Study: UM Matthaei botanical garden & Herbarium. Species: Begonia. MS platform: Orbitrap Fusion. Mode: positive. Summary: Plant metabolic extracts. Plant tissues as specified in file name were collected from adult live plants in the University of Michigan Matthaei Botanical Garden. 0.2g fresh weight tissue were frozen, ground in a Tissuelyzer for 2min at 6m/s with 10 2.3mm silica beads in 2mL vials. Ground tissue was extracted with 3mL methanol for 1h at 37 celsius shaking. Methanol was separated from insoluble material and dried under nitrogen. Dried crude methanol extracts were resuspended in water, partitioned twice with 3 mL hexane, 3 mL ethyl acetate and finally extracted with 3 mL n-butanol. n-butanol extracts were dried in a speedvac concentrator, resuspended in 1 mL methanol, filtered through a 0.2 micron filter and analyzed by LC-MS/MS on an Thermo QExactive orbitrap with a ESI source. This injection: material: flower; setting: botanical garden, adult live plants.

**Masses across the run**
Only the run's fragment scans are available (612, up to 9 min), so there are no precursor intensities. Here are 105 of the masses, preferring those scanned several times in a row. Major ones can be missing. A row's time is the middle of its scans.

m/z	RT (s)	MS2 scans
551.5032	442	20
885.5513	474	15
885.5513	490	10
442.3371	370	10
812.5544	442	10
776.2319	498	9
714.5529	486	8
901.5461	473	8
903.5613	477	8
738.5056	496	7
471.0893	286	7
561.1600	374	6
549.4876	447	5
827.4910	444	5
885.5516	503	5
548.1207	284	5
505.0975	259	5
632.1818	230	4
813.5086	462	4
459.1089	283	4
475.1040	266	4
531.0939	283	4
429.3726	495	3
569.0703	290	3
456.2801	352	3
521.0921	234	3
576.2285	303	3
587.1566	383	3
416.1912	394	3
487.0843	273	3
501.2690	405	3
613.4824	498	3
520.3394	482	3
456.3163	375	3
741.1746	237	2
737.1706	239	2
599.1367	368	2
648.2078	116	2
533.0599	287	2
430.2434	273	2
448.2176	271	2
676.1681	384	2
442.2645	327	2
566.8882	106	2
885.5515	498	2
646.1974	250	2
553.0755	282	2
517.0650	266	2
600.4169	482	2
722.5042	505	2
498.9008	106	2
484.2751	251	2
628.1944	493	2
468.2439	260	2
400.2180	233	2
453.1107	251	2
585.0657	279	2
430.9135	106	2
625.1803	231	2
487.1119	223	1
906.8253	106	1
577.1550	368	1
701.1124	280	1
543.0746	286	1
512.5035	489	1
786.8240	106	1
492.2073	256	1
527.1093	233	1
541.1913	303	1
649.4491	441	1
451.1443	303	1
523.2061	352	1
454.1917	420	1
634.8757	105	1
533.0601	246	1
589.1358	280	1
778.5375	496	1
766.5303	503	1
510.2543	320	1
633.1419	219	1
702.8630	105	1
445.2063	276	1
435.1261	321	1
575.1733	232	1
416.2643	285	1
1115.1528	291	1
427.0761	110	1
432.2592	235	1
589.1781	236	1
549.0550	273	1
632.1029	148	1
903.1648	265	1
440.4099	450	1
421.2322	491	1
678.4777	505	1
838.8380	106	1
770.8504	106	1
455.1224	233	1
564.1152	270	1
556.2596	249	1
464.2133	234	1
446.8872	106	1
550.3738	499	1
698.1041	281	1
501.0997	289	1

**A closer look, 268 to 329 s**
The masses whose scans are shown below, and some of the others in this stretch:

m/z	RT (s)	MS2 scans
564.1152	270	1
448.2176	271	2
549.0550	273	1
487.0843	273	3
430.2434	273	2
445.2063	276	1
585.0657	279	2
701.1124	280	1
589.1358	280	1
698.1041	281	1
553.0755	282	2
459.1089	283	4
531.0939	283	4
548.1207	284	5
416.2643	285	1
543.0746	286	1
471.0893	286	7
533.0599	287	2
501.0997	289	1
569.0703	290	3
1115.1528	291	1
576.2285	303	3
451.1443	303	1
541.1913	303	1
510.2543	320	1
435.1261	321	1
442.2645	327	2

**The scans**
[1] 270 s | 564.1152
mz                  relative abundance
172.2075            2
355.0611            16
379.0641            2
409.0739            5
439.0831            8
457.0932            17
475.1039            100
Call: Tentative formulas, best first: C16H26N3O19+ 0.14. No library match.

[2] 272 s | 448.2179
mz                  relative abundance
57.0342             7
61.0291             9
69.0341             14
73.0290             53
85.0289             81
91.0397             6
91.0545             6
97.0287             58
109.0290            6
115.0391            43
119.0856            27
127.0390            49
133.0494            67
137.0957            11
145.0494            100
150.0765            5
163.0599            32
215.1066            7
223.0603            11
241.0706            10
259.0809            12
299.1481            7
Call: Ion C20H34NO10+, likely [M+NH4]+ of C20H30O10; structure open. (p = 1.00).
Annotated peaks:
  m/z 57.0342 C3H5O+
  m/z 61.0291 C2H5O2+
  m/z 69.0341 C4H5O+
  m/z 73.0290 C3H5O2+
  m/z 85.0289 C4H5O2+
  m/z 91.0397 C3H7O3+
  m/z 91.0545 C7H7+
  m/z 97.0287 C5H5O2+
  m/z 109.0290 C6H5O2+
  m/z 115.0391 C5H7O3+
  m/z 119.0856 C9H11+
  m/z 127.0390 C6H7O3+
  m/z 133.0494 C5H9O4+
  m/z 137.0957 C9H13O+
  m/z 145.0494 C6H9O4+
  m/z 150.0765 C5H12NO4+
  m/z 163.0599 C6H11O5+
  m/z 215.1066 C14H15O2+
  m/z 223.0603 C11H11O5+
  m/z 241.0706 C11H13O6+
  m/z 259.0809 C11H15O7+
  m/z 299.1481 C15H23O6+

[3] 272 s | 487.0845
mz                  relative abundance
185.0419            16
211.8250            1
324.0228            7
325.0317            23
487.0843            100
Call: Tentatively Hyperoside, O=c1c(OC2OC(CO)C(O)C(O)C2O)c(-c2ccc(O)c(O)c2)oc2cc(O)cc(O)c12 or a related isomer (C21H20O12, [M+Na]+). (p = 0.65). Likely class: Flavonoids.
Annotated peaks:
  m/z 185.0419 C6H10NaO5+
  m/z 324.0228 C15H9NaO7+•
  m/z 325.0317 C15H10NaO7+
  m/z 487.0843 C21H20NaO12+ (precursor)

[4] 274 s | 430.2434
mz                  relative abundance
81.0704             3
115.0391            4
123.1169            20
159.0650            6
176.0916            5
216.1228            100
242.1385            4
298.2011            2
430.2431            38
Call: Likely COC(=O)CCC(=O)OCCN1C(C)(C)CC(OC(=O)CCC(=O)OC)CC1(C)C (C21H35NO8, [M+H]+). (p = 0.77). Likely class: Carboxylic acids and derivatives.
Annotated peaks:
  m/z 123.1169 C9H15+
  m/z 159.0650 C7H11O4+ (*CCOC(=O)CCC(=O)OC)
  m/z 176.0916 C7H14NO4+
  m/z 216.1228 C10H18NO4+
  m/z 430.2431 C21H36NO8+ (precursor)
Chance of each structure for C21H35NO8 [M+H]+:
  77% COC(=O)CCC(=O)OCCN1C(C)(C)CC(OC(=O)CCC(=O)OC)CC1(C)C
  23% something else

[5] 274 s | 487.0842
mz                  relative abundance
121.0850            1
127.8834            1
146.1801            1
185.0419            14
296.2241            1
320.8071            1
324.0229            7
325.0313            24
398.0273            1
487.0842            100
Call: Tentatively Hyperoside, O=c1c(OC2OC(CO)C(O)C(O)C2O)c(-c2ccc(O)c(O)c2)oc2cc(O)cc(O)c12 or a related isomer (C21H20O12, [M+Na]+). (p = 0.64). Likely class: Flavonoids.
Annotated peaks:
  m/z 185.0419 C6H10NaO5+
  m/z 324.0229 C15H9NaO7+•
  m/z 325.0313 C15H10NaO7+
  m/z 487.0842 C21H20NaO12+ (precursor)

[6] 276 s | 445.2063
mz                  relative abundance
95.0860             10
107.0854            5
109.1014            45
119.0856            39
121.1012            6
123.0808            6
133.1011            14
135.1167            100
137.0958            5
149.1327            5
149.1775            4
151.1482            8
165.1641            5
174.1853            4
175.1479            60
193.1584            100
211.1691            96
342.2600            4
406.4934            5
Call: Tentative composition C21H33O10+. This ion alone may not settle the call. (p = 0.67).
Annotated peaks:
  m/z 95.0860 C7H11+
  m/z 107.0854 C8H11+
  m/z 109.1014 C8H13+
  m/z 119.0856 C9H11+
  m/z 121.1012 C9H13+
  m/z 123.0808 C8H11O+
  m/z 133.1011 C10H13+
  m/z 135.1167 C10H15+
  m/z 137.0958 C9H13O+
  m/z 149.1327 C11H17+
  m/z 151.1482 C11H19+
  m/z 165.1641 C12H21+
  m/z 175.1479 C13H19+
  m/z 193.1584 C13H21O+
  m/z 211.1691 C13H23O2+

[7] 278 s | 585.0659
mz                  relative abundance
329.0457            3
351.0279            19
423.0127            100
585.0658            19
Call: Tentative composition C30H17O13+. This ion alone may not settle the call. (p = 0.54)

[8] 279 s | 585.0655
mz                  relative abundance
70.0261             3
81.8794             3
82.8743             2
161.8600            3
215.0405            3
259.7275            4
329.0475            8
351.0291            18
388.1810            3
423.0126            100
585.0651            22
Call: Mass differences fit C6H10O5 to 423.0126. Tentative formulas, best first: C28H18NaO13+ 0.08. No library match.

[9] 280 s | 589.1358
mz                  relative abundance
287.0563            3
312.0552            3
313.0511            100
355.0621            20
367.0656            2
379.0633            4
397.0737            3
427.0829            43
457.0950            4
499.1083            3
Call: Mass differences fit C6H10O5 to 427.0829. Tentative formulas, best first: C26H32NaO10P2+ 0.11. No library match.

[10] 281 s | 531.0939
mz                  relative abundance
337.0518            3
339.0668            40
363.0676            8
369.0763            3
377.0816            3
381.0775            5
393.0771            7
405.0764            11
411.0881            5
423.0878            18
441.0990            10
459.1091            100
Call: Tentative formulas, best first: C16H23N2O18+ 0.58. Top candidate: [M+H]+ of C16H22N2O18. Under C16H23N2O18+: assigned product ions: 459.1091 C14H23N2O15+, 441.0990 C14H21N2O14+, 423.0878 C14H19N2O13+, 411.0881 C13H19N2O13+, 405.0764 C14H17N2O12+, 393.0771 C13H17N2O12+, 381.0775 C12H17N2O12+, 363.0676 C12H15N2O11+, 339.0668 C10H15N2O11+. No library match.

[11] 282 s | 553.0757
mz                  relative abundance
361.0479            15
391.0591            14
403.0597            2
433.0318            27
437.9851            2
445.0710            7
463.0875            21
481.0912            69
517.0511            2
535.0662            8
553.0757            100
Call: Mass differences fit H2O to 535.0662. Tentative formulas, best first: C23H22O14P+ 0.42. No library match.

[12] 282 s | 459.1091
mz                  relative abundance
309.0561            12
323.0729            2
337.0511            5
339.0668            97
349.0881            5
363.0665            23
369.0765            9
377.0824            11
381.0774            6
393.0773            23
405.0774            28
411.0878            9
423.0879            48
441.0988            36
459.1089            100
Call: Mass differences fit H2O to 441.0988, 2 H2O to 423.0879, 3 H2O to 405.0774. Tentative formulas, best first: C26H19O8+ 0.56; C27H15N4O4+ 0.34. Under C26H19O8+: peaks explained: 441.0988 C26H17O7+, 423.0879 C26H15O6+, 411.0878 C25H15O6+, 393.0773 C25H13O5+, 381.0774 C24H13O5+, 377.0824 C25H13O4+, 369.0765 C23H13O5+, 349.0881 C24H13O3+. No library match.

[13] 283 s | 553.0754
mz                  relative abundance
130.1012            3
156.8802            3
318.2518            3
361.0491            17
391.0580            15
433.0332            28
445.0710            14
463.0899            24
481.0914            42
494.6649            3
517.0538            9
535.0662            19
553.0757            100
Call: Mass differences fit H2O to 535.0662, 2 H2O to 517.0538. Tentative formulas, best first: C23H22O14P+ 0.54. Top candidate: [M+H]+ of C23H21O14P. Under C23H22O14P+: fragment formulas: 535.0662 C23H20O13P+, 517.0538 C23H18O12P+, 481.0914 C21H22O11P+, 445.0710 C21H18O9P+, 433.0332 C19H14O10P+, 391.0580 C18H16O8P+, 361.0491 C17H14O7P+. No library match.

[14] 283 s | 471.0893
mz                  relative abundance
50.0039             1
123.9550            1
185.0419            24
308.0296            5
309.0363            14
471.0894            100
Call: [M+Na]+ of C21H20O11; probably Kaempferol-3-O-glucoside, O=c1c(OC2OC(CO)C(O)C(O)C2O)c(-c2ccc(O)cc2)oc2cc(O)cc(O)c12 or a near isomer. (p = 0.81).
Annotated peaks:
  m/z 185.0419 C6H10NaO5+
  m/z 308.0296 C15H9NaO6+•
  m/z 309.0363 C15H10NaO6+
  m/z 471.0894 C21H20NaO11+ (precursor)

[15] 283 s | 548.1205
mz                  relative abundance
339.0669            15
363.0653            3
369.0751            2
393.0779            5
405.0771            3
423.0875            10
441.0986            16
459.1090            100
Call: Tentative formulas, best first: C28H22NO11+ 0.14; C16H26N3O18+ 0.10. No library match.

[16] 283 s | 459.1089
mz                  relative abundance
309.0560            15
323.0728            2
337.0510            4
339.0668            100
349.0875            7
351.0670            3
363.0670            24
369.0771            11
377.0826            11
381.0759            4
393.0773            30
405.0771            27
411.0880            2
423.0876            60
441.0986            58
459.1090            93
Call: Mass differences fit H2O to 441.0986, 2 H2O to 423.0876, 3 H2O to 405.0771. Tentative formulas, best first: C26H19O8+ 0.67; C14H23N2O15+ 0.11; C21H24NaO8S+ 0.09. Under C26H19O8+: fragments: 441.0986 C26H17O7+, 423.0876 C26H15O6+, 393.0773 C25H13O5+, 381.0759 C24H13O5+, 377.0826 C25H13O4+, 369.0771 C23H13O5+, 349.0875 C24H13O3+. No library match.

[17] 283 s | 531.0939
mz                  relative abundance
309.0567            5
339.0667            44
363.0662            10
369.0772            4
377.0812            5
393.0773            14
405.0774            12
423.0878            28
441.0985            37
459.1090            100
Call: Tentative formulas, best first: C16H23N2O18+ 0.52. Top candidate: [M+H]+ of C16H22N2O18. Under C16H23N2O18+: assigned ions: 459.1090 C14H23N2O15+, 441.0985 C14H21N2O14+, 423.0878 C14H19N2O13+, 405.0774 C14H17N2O12+, 393.0773 C13H17N2O12+, 369.0772 C11H17N2O12+, 363.0662 C12H15N2O11+, 339.0667 C10H15N2O11+, 309.0567 C9H13N2O10+. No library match.

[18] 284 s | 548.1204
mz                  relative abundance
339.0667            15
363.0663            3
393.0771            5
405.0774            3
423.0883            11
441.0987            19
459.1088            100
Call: Tentative formulas, best first: C16H26N3O18+ 0.20; C28H22NO11+ 0.17. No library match.

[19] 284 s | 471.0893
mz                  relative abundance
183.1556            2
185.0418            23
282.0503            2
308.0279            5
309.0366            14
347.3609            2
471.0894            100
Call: [M+Na]+ of C21H20O11; probably Kaempferol-3-O-glucoside, O=c1c(OC2OC(CO)C(O)C(O)C2O)c(-c2ccc(O)cc2)oc2cc(O)cc(O)c12 or a near isomer. (p = 0.80). Likely class: Flavonoids.
Annotated peaks:
  m/z 185.0418 C6H10NaO5+
  m/z 308.0279 C15H9NaO6+•
  m/z 309.0366 C15H10NaO6+
  m/z 471.0894 C21H20NaO11+ (precursor)

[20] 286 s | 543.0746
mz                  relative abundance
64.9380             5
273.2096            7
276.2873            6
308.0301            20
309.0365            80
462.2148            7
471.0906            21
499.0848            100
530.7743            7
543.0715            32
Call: Tentative composition C23H20NaO14+. (p = 0.66).
Annotated peaks:
  m/z 308.0301 C15H9NaO6+•
  m/z 309.0365 C15H10NaO6+
  m/z 499.0848 C22H20NaO12+ (CO2 lost)
  m/z 543.0715 C23H20NaO14+ (precursor)

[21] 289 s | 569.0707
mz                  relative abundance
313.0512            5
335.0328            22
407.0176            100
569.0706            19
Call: Mass differences fit C6H10O5 to 407.0176. Tentative formulas, best first: C30H17O12+ 0.45. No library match.

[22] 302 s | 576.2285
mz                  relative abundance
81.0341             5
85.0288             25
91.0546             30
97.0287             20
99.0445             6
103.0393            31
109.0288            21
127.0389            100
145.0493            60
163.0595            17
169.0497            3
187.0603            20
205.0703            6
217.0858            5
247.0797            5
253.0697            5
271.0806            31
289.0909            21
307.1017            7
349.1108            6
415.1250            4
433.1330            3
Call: Ion C25H38NO14+, likely [M+NH4]+ of C25H34O14; structure open. (p = 0.99). Likely class: Saccharolipids.
Annotated peaks:
  m/z 81.0341 C5H5O+
  m/z 85.0288 C4H5O2+
  m/z 91.0546 C7H7+
  m/z 97.0287 C5H5O2+
  m/z 99.0445 C5H7O2+
  m/z 103.0393 C4H7O3+
  m/z 109.0288 C6H5O2+
  m/z 127.0389 C6H7O3+
  m/z 145.0493 C6H9O4+
  m/z 163.0595 C6H11O5+
  m/z 187.0603 C8H11O5+
  m/z 205.0703 C8H13O6+
  m/z 217.0858 C13H13O3+
  m/z 253.0697 C12H13O6+
  m/z 271.0806 C12H15O7+
  m/z 289.0909 C12H17O8+
  m/z 307.1017 C12H19O9+

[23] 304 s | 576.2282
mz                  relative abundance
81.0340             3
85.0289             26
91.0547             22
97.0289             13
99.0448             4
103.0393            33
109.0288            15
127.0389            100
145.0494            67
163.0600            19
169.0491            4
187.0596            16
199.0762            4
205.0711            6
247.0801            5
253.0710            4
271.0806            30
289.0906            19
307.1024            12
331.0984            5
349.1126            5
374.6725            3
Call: Ion C25H38NO14+, likely [M+NH4]+ of C25H34O14; structure open. (p = 0.99). Likely class: Saccharolipids.
Annotated peaks:
  m/z 85.0289 C4H5O2+
  m/z 91.0547 C7H7+
  m/z 97.0289 C5H5O2+
  m/z 103.0393 C4H7O3+
  m/z 109.0288 C6H5O2+
  m/z 127.0389 C6H7O3+
  m/z 145.0494 C6H9O4+
  m/z 163.0600 C6H11O5+
  m/z 187.0596 C8H11O5+
  m/z 205.0711 C8H13O6+
  m/z 253.0710 C12H13O6+
  m/z 271.0806 C12H15O7+
  m/z 289.0906 C12H17O8+
  m/z 307.1024 C12H19O9+
  m/z 349.1126 C14H21O10+

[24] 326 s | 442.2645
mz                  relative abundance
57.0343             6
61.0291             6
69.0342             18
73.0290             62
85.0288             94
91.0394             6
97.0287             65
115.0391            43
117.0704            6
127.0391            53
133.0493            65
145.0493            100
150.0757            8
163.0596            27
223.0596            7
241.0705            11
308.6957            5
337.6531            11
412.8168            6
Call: C19H36O10, seen as [M+NH4]+. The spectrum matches 2-octoxy-6-[[(2S,3R,4S,5R)-3,4,5-trihydroxyoxan-2-yl]oxymethyl]oxane-3,4,5-triol, CCCCCCCCOC1OC(COC2OCC(O)C(O)C2O)C(O)C(O)C1O (MSI level 2). Regioisomers cannot be ruled out by MS2.
Annotated peaks:
  m/z 57.0343 C3H5O+
  m/z 61.0291 C2H5O2+
  m/z 69.0342 C4H5O+
  m/z 73.0290 C3H5O2+
  m/z 85.0288 C4H5O2+
  m/z 91.0394 C3H7O3+
  m/z 97.0287 C5H5O2+
  m/z 115.0391 C5H7O3+
  m/z 127.0391 C6H7O3+
  m/z 133.0493 C5H9O4+
  m/z 145.0493 C6H9O4+
  m/z 150.0757 C5H12NO4+
  m/z 163.0596 C6H11O5+
  m/z 223.0596 C11H11O5+
  m/z 241.0705 C11H13O6+

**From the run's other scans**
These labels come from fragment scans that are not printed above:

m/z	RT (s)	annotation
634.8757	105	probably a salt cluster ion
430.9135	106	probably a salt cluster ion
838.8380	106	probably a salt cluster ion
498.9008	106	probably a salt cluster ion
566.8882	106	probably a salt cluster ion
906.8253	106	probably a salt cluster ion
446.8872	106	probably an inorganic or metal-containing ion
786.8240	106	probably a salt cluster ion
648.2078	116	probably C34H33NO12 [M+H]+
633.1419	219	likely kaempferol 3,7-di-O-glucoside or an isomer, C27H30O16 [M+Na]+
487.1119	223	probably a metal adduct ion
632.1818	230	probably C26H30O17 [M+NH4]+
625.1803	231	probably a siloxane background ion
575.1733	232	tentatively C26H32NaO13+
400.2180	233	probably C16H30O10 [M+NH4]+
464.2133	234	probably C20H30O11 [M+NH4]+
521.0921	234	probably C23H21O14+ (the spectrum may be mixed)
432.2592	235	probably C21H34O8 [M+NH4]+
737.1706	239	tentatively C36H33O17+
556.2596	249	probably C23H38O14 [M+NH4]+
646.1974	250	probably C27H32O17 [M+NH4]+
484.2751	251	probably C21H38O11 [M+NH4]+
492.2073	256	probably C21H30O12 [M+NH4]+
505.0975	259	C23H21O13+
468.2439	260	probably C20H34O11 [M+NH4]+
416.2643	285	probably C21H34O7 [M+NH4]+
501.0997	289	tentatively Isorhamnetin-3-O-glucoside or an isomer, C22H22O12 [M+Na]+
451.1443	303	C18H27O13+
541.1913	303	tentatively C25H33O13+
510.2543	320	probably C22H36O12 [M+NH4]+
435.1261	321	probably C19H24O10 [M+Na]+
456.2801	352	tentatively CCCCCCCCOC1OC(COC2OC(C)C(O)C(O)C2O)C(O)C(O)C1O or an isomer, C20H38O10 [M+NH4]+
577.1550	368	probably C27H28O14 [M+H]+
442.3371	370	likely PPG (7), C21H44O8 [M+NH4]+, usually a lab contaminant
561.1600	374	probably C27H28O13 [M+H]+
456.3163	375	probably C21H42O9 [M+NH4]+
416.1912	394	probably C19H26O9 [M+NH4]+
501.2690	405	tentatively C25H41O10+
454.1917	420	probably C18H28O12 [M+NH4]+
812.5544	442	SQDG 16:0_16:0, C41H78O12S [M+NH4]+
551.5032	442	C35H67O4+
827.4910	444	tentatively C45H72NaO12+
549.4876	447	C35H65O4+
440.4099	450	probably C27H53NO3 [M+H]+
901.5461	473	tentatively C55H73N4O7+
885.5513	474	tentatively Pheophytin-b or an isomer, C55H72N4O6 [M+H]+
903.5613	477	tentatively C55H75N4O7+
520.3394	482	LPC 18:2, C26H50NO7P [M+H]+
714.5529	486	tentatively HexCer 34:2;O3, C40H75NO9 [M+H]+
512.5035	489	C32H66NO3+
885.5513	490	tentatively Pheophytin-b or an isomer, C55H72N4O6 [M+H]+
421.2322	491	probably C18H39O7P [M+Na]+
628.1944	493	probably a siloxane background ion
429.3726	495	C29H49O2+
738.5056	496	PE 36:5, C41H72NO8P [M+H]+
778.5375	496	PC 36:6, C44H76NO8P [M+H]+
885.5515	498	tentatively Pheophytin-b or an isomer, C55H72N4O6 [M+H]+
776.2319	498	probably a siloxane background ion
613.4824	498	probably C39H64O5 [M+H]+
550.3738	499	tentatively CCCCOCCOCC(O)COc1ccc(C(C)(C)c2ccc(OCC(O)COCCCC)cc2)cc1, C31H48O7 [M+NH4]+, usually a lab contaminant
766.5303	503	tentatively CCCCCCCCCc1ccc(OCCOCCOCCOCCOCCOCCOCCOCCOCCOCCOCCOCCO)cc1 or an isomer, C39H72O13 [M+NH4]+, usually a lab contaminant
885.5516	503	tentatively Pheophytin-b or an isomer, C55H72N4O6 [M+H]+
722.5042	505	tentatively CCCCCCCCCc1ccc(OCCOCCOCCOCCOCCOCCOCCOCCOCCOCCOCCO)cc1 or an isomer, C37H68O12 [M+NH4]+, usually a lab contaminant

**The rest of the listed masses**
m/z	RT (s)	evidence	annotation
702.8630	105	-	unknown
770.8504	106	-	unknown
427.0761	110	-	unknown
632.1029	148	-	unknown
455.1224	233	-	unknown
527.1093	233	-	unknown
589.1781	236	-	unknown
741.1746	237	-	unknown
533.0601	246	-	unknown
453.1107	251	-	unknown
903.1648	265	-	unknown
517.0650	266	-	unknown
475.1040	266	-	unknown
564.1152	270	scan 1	unknown
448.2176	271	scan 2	probably C20H30O10 [M+NH4]+
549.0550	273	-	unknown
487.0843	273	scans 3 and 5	tentatively Hyperoside or an isomer, C21H20O12 [M+Na]+
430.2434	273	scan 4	likely COC(=O)CCC(=O)OCCN1C(C)(C)CC(OC(=O)CCC(=O)OC)CC1(C)C, C21H35NO8 [M+H]+, usually a lab contaminant
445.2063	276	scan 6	tentatively C21H33O10+
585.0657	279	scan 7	tentatively C30H17O13+
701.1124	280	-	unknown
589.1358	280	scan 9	unknown
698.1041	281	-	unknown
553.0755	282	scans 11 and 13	unknown
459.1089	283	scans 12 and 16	unknown
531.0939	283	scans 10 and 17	unknown
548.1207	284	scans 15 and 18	unknown
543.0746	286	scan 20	tentatively C23H20NaO14+
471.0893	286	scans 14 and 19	likely Kaempferol-3-O-glucoside or an isomer, C21H20O11 [M+Na]+
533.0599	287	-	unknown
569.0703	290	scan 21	unknown
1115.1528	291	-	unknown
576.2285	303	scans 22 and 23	probably C25H34O14 [M+NH4]+
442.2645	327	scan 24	putatively 2-octoxy-6-[[(2S,3R,4S,5R)-3,4,5-trihydroxyoxan-2-yl]oxymethyl]oxane-3,4,5-triol or an isomer, C19H36O10 [M+NH4]+
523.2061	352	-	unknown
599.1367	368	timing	probably [M+Na]+ of the molecule that gives 577.1550 (C27H28O14)
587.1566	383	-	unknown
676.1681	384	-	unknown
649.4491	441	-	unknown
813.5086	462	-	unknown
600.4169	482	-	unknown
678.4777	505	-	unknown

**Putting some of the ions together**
- At 368 s, 2 masses probably come from one molecule, C27H28O14: 577.1550 [M+H]+ and 599.1367 [M+Na]+.